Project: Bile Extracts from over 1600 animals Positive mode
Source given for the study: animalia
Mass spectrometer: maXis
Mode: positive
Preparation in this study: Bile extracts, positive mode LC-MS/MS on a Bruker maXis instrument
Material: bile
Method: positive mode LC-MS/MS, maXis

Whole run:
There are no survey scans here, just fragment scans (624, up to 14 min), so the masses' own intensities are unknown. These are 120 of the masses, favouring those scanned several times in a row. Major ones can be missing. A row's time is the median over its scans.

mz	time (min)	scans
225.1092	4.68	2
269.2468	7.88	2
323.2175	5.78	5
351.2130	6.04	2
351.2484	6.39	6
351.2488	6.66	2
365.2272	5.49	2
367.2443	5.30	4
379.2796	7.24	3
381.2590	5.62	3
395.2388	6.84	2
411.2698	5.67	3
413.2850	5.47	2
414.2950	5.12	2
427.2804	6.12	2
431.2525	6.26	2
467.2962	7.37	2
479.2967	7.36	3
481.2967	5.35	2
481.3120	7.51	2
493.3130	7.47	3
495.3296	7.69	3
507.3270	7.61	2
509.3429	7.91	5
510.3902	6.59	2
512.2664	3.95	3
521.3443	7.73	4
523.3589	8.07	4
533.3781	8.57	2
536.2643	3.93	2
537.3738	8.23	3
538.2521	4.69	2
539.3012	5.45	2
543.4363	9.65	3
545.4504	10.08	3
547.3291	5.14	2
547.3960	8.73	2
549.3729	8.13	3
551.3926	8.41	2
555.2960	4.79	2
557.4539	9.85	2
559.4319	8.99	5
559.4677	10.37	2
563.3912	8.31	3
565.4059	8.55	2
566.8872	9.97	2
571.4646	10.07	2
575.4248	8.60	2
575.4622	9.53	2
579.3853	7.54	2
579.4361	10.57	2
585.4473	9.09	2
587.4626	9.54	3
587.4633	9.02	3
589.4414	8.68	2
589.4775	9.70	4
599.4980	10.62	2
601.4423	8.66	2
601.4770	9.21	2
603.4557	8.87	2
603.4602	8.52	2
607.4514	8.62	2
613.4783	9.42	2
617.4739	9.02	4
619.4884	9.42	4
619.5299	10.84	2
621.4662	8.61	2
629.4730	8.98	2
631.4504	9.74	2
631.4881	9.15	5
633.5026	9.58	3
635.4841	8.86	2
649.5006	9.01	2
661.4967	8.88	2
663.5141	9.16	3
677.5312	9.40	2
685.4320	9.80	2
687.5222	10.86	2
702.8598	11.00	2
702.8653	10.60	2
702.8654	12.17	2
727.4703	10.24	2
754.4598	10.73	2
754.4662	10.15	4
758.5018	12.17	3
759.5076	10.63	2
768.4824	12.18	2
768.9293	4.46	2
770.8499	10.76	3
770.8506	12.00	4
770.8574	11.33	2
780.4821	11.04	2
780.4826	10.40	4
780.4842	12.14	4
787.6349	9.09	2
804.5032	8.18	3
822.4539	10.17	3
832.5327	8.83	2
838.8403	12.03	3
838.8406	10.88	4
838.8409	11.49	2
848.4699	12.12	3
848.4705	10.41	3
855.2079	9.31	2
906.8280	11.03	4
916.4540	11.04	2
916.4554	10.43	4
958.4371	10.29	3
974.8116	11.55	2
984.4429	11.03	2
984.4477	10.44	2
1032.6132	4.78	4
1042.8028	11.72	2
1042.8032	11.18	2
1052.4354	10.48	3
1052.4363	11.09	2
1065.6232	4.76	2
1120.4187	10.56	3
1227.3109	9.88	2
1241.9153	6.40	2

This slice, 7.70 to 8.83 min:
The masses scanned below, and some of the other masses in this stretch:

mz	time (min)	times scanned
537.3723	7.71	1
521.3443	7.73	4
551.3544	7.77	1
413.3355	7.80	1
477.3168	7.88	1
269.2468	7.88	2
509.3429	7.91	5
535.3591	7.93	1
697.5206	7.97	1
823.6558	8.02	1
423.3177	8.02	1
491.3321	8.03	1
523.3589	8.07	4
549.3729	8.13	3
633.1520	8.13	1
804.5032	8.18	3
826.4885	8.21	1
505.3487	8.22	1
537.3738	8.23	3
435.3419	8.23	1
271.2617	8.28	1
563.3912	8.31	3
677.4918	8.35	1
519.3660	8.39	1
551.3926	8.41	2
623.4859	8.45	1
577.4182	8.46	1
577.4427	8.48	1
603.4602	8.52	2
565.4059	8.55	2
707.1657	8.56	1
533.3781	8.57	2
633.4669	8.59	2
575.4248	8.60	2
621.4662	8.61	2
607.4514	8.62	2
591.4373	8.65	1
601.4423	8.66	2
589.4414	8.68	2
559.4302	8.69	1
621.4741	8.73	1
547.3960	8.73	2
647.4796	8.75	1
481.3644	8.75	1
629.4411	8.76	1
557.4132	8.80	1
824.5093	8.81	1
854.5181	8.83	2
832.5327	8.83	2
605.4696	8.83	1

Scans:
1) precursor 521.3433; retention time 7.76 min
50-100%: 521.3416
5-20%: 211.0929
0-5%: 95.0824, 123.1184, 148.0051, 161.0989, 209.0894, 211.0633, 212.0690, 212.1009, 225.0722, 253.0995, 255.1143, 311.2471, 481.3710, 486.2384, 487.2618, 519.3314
Low-mass fragments fit 123.1184 C9H15+. Formula: undetermined. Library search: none.

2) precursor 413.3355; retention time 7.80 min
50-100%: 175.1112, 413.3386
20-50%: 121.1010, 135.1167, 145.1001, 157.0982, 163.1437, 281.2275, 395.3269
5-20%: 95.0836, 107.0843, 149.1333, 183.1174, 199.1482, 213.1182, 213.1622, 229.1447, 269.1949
Tentative composition C28H45O2+. This scan alone may not settle the call. Confidence 0.80.
Peaks: m/z 413.3386 precursor; m/z 395.3269 C28H43O+ loss of H2O; m/z 281.2275 C21H29+; m/z 213.1622 C16H21+; m/z 199.1482 C15H19+; m/z 183.1174 C14H15+; m/z 175.1112 C12H15O+; m/z 149.1333 C11H17+; m/z 145.1001 C11H13+; m/z 135.1167 C10H15+; m/z 121.1010 C9H13+; m/z 107.0843 C8H11+
Candidates for C28H44O2 [M+H]+, with the chance of each: 1alpha-hydroxyvitamin D2, C=C1C(=CC=C2CCCC3(C)C2CCC3C(C)C=CC(C)C(C)C)CC(O)CC1O (26%); CC(=O)OC1CCC2(C)C(=CCC3C2CCC2(C)C(C(C)CC=C(C)C)CCC32)C1 (5%); CC(C)C(=O)C1CC1C(C)C1CCC2C3CC=C4CC(O)CCC4(C)C3CCC12C (5%); not listed (64%)

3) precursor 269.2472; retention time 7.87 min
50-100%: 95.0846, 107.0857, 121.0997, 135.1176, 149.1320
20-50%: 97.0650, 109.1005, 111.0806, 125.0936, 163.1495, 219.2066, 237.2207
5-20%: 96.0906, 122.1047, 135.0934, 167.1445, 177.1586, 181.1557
Ion formula C17H33O2+; adduct and structure open. Confidence 1.00.
Peaks: m/z 237.2207 C16H29O+ loss of CH4O; m/z 167.1445 C11H19O+; m/z 135.1176 C10H15+; m/z 121.0997 C9H13+; m/z 111.0806 C7H11O+; m/z 109.1005 C8H13+; m/z 107.0857 C8H11+; m/z 97.0650 C6H9O+; m/z 95.0846 C7H11+

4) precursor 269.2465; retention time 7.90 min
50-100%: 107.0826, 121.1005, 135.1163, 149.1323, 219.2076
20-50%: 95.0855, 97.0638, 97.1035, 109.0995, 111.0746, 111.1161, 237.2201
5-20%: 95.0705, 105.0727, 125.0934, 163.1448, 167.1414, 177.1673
Ion formula C17H33O2+; adduct and structure open. This scan alone may not settle the call. Confidence 0.98.
Peaks: m/z 237.2201 C16H29O+ loss of CH4O; m/z 167.1414 C11H19O+; m/z 135.1163 C10H15+; m/z 121.1005 C9H13+; m/z 111.1161 C8H15+; m/z 109.0995 C8H13+; m/z 97.0638 C6H9O+; m/z 95.0855 C7H11+

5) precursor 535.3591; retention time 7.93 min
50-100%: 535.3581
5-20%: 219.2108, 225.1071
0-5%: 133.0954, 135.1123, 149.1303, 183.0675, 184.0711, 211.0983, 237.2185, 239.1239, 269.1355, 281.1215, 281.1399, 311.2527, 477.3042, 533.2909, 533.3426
Low-mass fragments fit 133.0954 C5H13N2O2+. Formula: undetermined. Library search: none.

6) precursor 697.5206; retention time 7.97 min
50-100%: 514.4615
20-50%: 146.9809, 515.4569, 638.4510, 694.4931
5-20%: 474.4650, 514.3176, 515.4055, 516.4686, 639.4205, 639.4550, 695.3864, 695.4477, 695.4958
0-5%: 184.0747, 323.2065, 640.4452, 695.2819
Tentative composition C37H75N2NaO6P+. Confidence 0.59.
Peaks: m/z 638.4510 C34H66NNaO6P+ loss of C3H9N

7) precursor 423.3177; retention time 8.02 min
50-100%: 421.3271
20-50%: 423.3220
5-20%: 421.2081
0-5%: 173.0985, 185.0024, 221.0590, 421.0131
Ion formula C27H44NaO2+; adduct and structure open. Another ion of the same compound would help confirm this. Much of the strong signal is not assigned to this ion.

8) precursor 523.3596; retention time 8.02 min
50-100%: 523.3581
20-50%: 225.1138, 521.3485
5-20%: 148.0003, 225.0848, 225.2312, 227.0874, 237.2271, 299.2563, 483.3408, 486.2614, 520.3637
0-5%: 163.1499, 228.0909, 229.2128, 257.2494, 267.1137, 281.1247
Ion formula C28H52NaO7+; adduct and structure open. This scan alone may not settle the call.

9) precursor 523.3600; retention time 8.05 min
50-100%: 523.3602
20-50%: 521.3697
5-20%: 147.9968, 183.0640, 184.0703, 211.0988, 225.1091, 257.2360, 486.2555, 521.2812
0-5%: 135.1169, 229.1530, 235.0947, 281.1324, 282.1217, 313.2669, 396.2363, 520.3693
Ion formula C28H52NaO7+; adduct and structure open. This scan alone may not settle the call.

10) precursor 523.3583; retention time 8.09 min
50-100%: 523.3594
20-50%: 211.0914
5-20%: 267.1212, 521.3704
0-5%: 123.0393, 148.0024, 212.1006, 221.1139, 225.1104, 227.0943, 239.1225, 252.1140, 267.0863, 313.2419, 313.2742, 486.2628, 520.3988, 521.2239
Ion formula C28H52NaO7+; adduct and structure open. This scan alone may not settle the call.

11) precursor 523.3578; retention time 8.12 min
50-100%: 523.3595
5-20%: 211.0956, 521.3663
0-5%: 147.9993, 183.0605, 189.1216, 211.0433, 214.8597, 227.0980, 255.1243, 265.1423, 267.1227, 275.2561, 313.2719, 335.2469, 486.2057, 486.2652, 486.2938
Tentative composition C28H52NaO7+.
Peaks: m/z 523.3595 precursor; m/z 313.2719 C19H37O3+; m/z 275.2561 C16H35O3+; m/z 255.1243 C13H19O5+

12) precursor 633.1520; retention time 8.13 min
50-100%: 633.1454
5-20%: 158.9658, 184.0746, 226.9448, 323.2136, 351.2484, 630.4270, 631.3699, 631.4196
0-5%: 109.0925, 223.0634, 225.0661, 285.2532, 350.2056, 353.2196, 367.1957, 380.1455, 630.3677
Likely siloxane background ion. This scan alone may not settle the call. Confidence 0.87.

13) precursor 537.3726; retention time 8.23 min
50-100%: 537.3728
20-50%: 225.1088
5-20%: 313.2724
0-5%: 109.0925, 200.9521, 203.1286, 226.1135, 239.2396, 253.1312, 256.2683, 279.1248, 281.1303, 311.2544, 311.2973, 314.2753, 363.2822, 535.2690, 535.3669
Tentative composition C29H54NaO7+.
Peaks: m/z 537.3728 precursor; m/z 313.2724 C19H37O3+; m/z 225.1088 C10H18NaO4+; m/z 203.1286 C10H19O4+

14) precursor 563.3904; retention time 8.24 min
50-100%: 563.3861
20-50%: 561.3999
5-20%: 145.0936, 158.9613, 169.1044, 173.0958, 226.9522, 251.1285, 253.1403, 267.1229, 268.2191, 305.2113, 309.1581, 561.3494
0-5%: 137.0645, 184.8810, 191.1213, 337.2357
Tentative composition C31H56NaO7+. This scan alone may not settle the call.

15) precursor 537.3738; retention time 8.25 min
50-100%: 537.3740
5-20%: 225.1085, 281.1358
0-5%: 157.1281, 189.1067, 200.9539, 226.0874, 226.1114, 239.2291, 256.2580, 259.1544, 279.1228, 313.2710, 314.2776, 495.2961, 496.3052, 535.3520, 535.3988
C29H54NaO7+; most likely C29H54O7 as [M+Na]+. No structure assigned. Confidence 0.91. Class: Glycerolipids. Another ion of the same compound would help confirm this.
Peaks: m/z 537.3740 precursor; m/z 313.2710 C19H37O3+; m/z 259.1544 C13H23O5+; m/z 225.1085 C10H18NaO4+

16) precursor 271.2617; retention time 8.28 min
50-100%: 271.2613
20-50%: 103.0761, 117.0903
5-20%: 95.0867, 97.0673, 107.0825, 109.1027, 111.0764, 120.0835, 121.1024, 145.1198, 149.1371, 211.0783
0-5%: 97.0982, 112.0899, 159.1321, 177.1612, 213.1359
[M+H]+ of C17H34O2; probably Methyl hexadecanoate, CCCCCCCCCCCCCCCC(=O)OC or a near isomer. This scan alone may not settle the call. Confidence 0.82.
Peaks: m/z 271.2613 precursor; m/z 121.1024 C9H13+; m/z 117.0903 C6H13O2+; m/z 109.1027 C8H13+; m/z 103.0761 C5H11O2+; m/z 95.0867 C7H11+
Candidates for C17H34O2 [M+H]+, with the chance of each: Methyl hexadecanoate, CCCCCCCCCCCCCCCC(=O)OC (35%); not listed (65%)

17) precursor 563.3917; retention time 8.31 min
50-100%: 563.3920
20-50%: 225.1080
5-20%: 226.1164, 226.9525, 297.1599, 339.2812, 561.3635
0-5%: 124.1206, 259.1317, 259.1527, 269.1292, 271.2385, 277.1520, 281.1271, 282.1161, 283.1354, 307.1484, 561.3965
C31H56NaO7+; most likely C31H56O7 as [M+Na]+. No structure assigned. This scan alone may not settle the call. Confidence 0.73.
Peaks: m/z 563.3920 precursor; m/z 225.1080 C10H18NaO4+

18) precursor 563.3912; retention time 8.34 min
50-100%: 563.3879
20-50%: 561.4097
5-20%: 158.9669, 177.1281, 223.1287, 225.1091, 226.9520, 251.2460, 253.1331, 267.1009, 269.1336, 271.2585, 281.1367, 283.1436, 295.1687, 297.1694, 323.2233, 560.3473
Tentative composition C31H56NaO7+. This scan alone may not settle the call.

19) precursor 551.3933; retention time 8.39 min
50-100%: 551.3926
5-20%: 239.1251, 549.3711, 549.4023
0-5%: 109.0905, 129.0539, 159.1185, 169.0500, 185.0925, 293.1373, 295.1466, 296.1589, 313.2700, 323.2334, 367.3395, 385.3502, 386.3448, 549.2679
Tentative composition C30H56NaO7+. Another ion of the same compound would help confirm this.

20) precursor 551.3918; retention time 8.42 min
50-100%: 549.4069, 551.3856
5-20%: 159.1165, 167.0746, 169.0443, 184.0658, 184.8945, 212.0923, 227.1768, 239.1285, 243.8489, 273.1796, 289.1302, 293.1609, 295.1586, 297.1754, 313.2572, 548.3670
Tentative composition C30H56NaO7+. Another ion of the same compound would help confirm this.

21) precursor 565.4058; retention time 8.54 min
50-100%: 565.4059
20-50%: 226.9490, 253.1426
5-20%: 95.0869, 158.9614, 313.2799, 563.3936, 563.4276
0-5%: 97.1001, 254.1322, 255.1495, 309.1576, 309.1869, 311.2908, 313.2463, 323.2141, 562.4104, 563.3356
Low-mass fragments fit 97.1001 C7H13+, 95.0869 C7H11+. Formula: undetermined. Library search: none.

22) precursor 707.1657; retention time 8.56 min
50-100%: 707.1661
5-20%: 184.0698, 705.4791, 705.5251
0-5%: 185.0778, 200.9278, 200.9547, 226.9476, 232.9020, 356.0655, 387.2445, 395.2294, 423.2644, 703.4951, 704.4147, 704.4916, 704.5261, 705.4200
Likely siloxane background ion. This scan alone may not settle the call. Confidence 0.93.

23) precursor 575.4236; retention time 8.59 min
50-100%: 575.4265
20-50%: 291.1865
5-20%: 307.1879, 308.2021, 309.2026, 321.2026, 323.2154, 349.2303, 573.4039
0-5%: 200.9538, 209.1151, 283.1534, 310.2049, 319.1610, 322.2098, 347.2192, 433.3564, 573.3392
Tentative composition C33H60NaO6+. This spectrum alone may not be enough to confirm it.

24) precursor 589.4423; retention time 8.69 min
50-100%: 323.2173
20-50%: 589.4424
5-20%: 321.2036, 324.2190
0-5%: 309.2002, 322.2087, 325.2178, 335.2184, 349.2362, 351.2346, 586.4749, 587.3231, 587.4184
Tentative composition C34H62NaO6+. Confidence 0.56.
Peaks: m/z 589.4424 precursor; m/z 323.2173 C17H32NaO4+

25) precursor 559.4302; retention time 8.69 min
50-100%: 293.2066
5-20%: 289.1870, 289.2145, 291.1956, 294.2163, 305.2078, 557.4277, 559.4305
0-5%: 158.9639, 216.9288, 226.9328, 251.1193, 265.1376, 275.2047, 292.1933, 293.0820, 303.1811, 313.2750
Tentative composition C33H60NaO5+. Confidence 0.69.
Peaks: m/z 559.4305 precursor; m/z 293.2066 C16H30NaO3+

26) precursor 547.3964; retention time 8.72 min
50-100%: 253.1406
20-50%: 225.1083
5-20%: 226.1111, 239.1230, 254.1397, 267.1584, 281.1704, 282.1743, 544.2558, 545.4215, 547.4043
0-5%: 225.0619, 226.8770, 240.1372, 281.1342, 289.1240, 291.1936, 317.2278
C33H55O6+; most likely C33H54O6 as [M+H]+. No structure assigned. This scan alone may not settle the call. Confidence 0.77.
Peaks: m/z 547.4043 precursor; m/z 267.1584 C15H23O4+; m/z 253.1406 C14H21O4+
Candidates for C33H54O6 [M+H]+, with the chance of each: COC(=O)CCCCCCCCCCCCCCCCCCCCCOC(=O)C=Cc1ccc(O)c(OC)c1 (13%); COc1cc(C=CC(=O)OCCCCCCCCCCCCCCCCCCCCCCC(=O)O)ccc1O (in silico) (5%); not listed (82%)

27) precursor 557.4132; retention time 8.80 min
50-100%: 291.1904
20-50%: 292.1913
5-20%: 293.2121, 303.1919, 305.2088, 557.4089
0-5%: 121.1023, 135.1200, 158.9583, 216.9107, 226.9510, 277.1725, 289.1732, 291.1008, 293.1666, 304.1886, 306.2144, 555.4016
Candidate ion formulas, none certain: C30H57N2O7+ 0.14. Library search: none.

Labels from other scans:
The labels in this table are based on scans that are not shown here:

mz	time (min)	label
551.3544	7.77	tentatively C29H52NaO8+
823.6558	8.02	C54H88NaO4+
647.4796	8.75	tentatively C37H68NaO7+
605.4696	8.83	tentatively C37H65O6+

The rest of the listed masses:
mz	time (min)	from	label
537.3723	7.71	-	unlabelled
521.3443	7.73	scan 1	unlabelled
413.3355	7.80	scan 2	tentatively C28H45O2+
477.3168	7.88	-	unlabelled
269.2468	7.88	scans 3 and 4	C17H33O2+
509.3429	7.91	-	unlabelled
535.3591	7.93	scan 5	unlabelled
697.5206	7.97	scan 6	tentatively C37H75N2NaO6P+
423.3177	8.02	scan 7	probably C27H44NaO2+ (the spectrum may be mixed)
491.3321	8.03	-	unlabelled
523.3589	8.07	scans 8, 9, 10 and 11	probably C28H52NaO7+
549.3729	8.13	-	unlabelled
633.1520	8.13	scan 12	probably a siloxane background ion
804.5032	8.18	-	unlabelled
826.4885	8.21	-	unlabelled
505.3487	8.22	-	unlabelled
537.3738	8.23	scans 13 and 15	probably C29H54O7 [M+Na]+
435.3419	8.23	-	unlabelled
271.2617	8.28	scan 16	likely Methyl hexadecanoate or an isomer, C17H34O2 [M+H]+
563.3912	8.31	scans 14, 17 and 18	probably C31H56O7 [M+Na]+
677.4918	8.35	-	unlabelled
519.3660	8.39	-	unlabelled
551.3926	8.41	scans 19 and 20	tentatively C30H56NaO7+
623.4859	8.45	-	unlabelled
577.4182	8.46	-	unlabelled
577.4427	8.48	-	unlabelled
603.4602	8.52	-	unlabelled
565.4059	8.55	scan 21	unlabelled
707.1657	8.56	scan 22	probably a siloxane background ion
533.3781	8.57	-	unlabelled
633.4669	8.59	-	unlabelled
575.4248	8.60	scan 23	tentatively C33H60NaO6+
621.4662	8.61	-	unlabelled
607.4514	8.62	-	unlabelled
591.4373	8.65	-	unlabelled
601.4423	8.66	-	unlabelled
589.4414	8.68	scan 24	tentatively C34H62NaO6+
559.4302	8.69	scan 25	tentatively C33H60NaO5+
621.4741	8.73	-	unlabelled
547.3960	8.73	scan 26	probably C33H54O6 [M+H]+
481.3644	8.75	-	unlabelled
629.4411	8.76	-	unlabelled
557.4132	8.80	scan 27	unlabelled
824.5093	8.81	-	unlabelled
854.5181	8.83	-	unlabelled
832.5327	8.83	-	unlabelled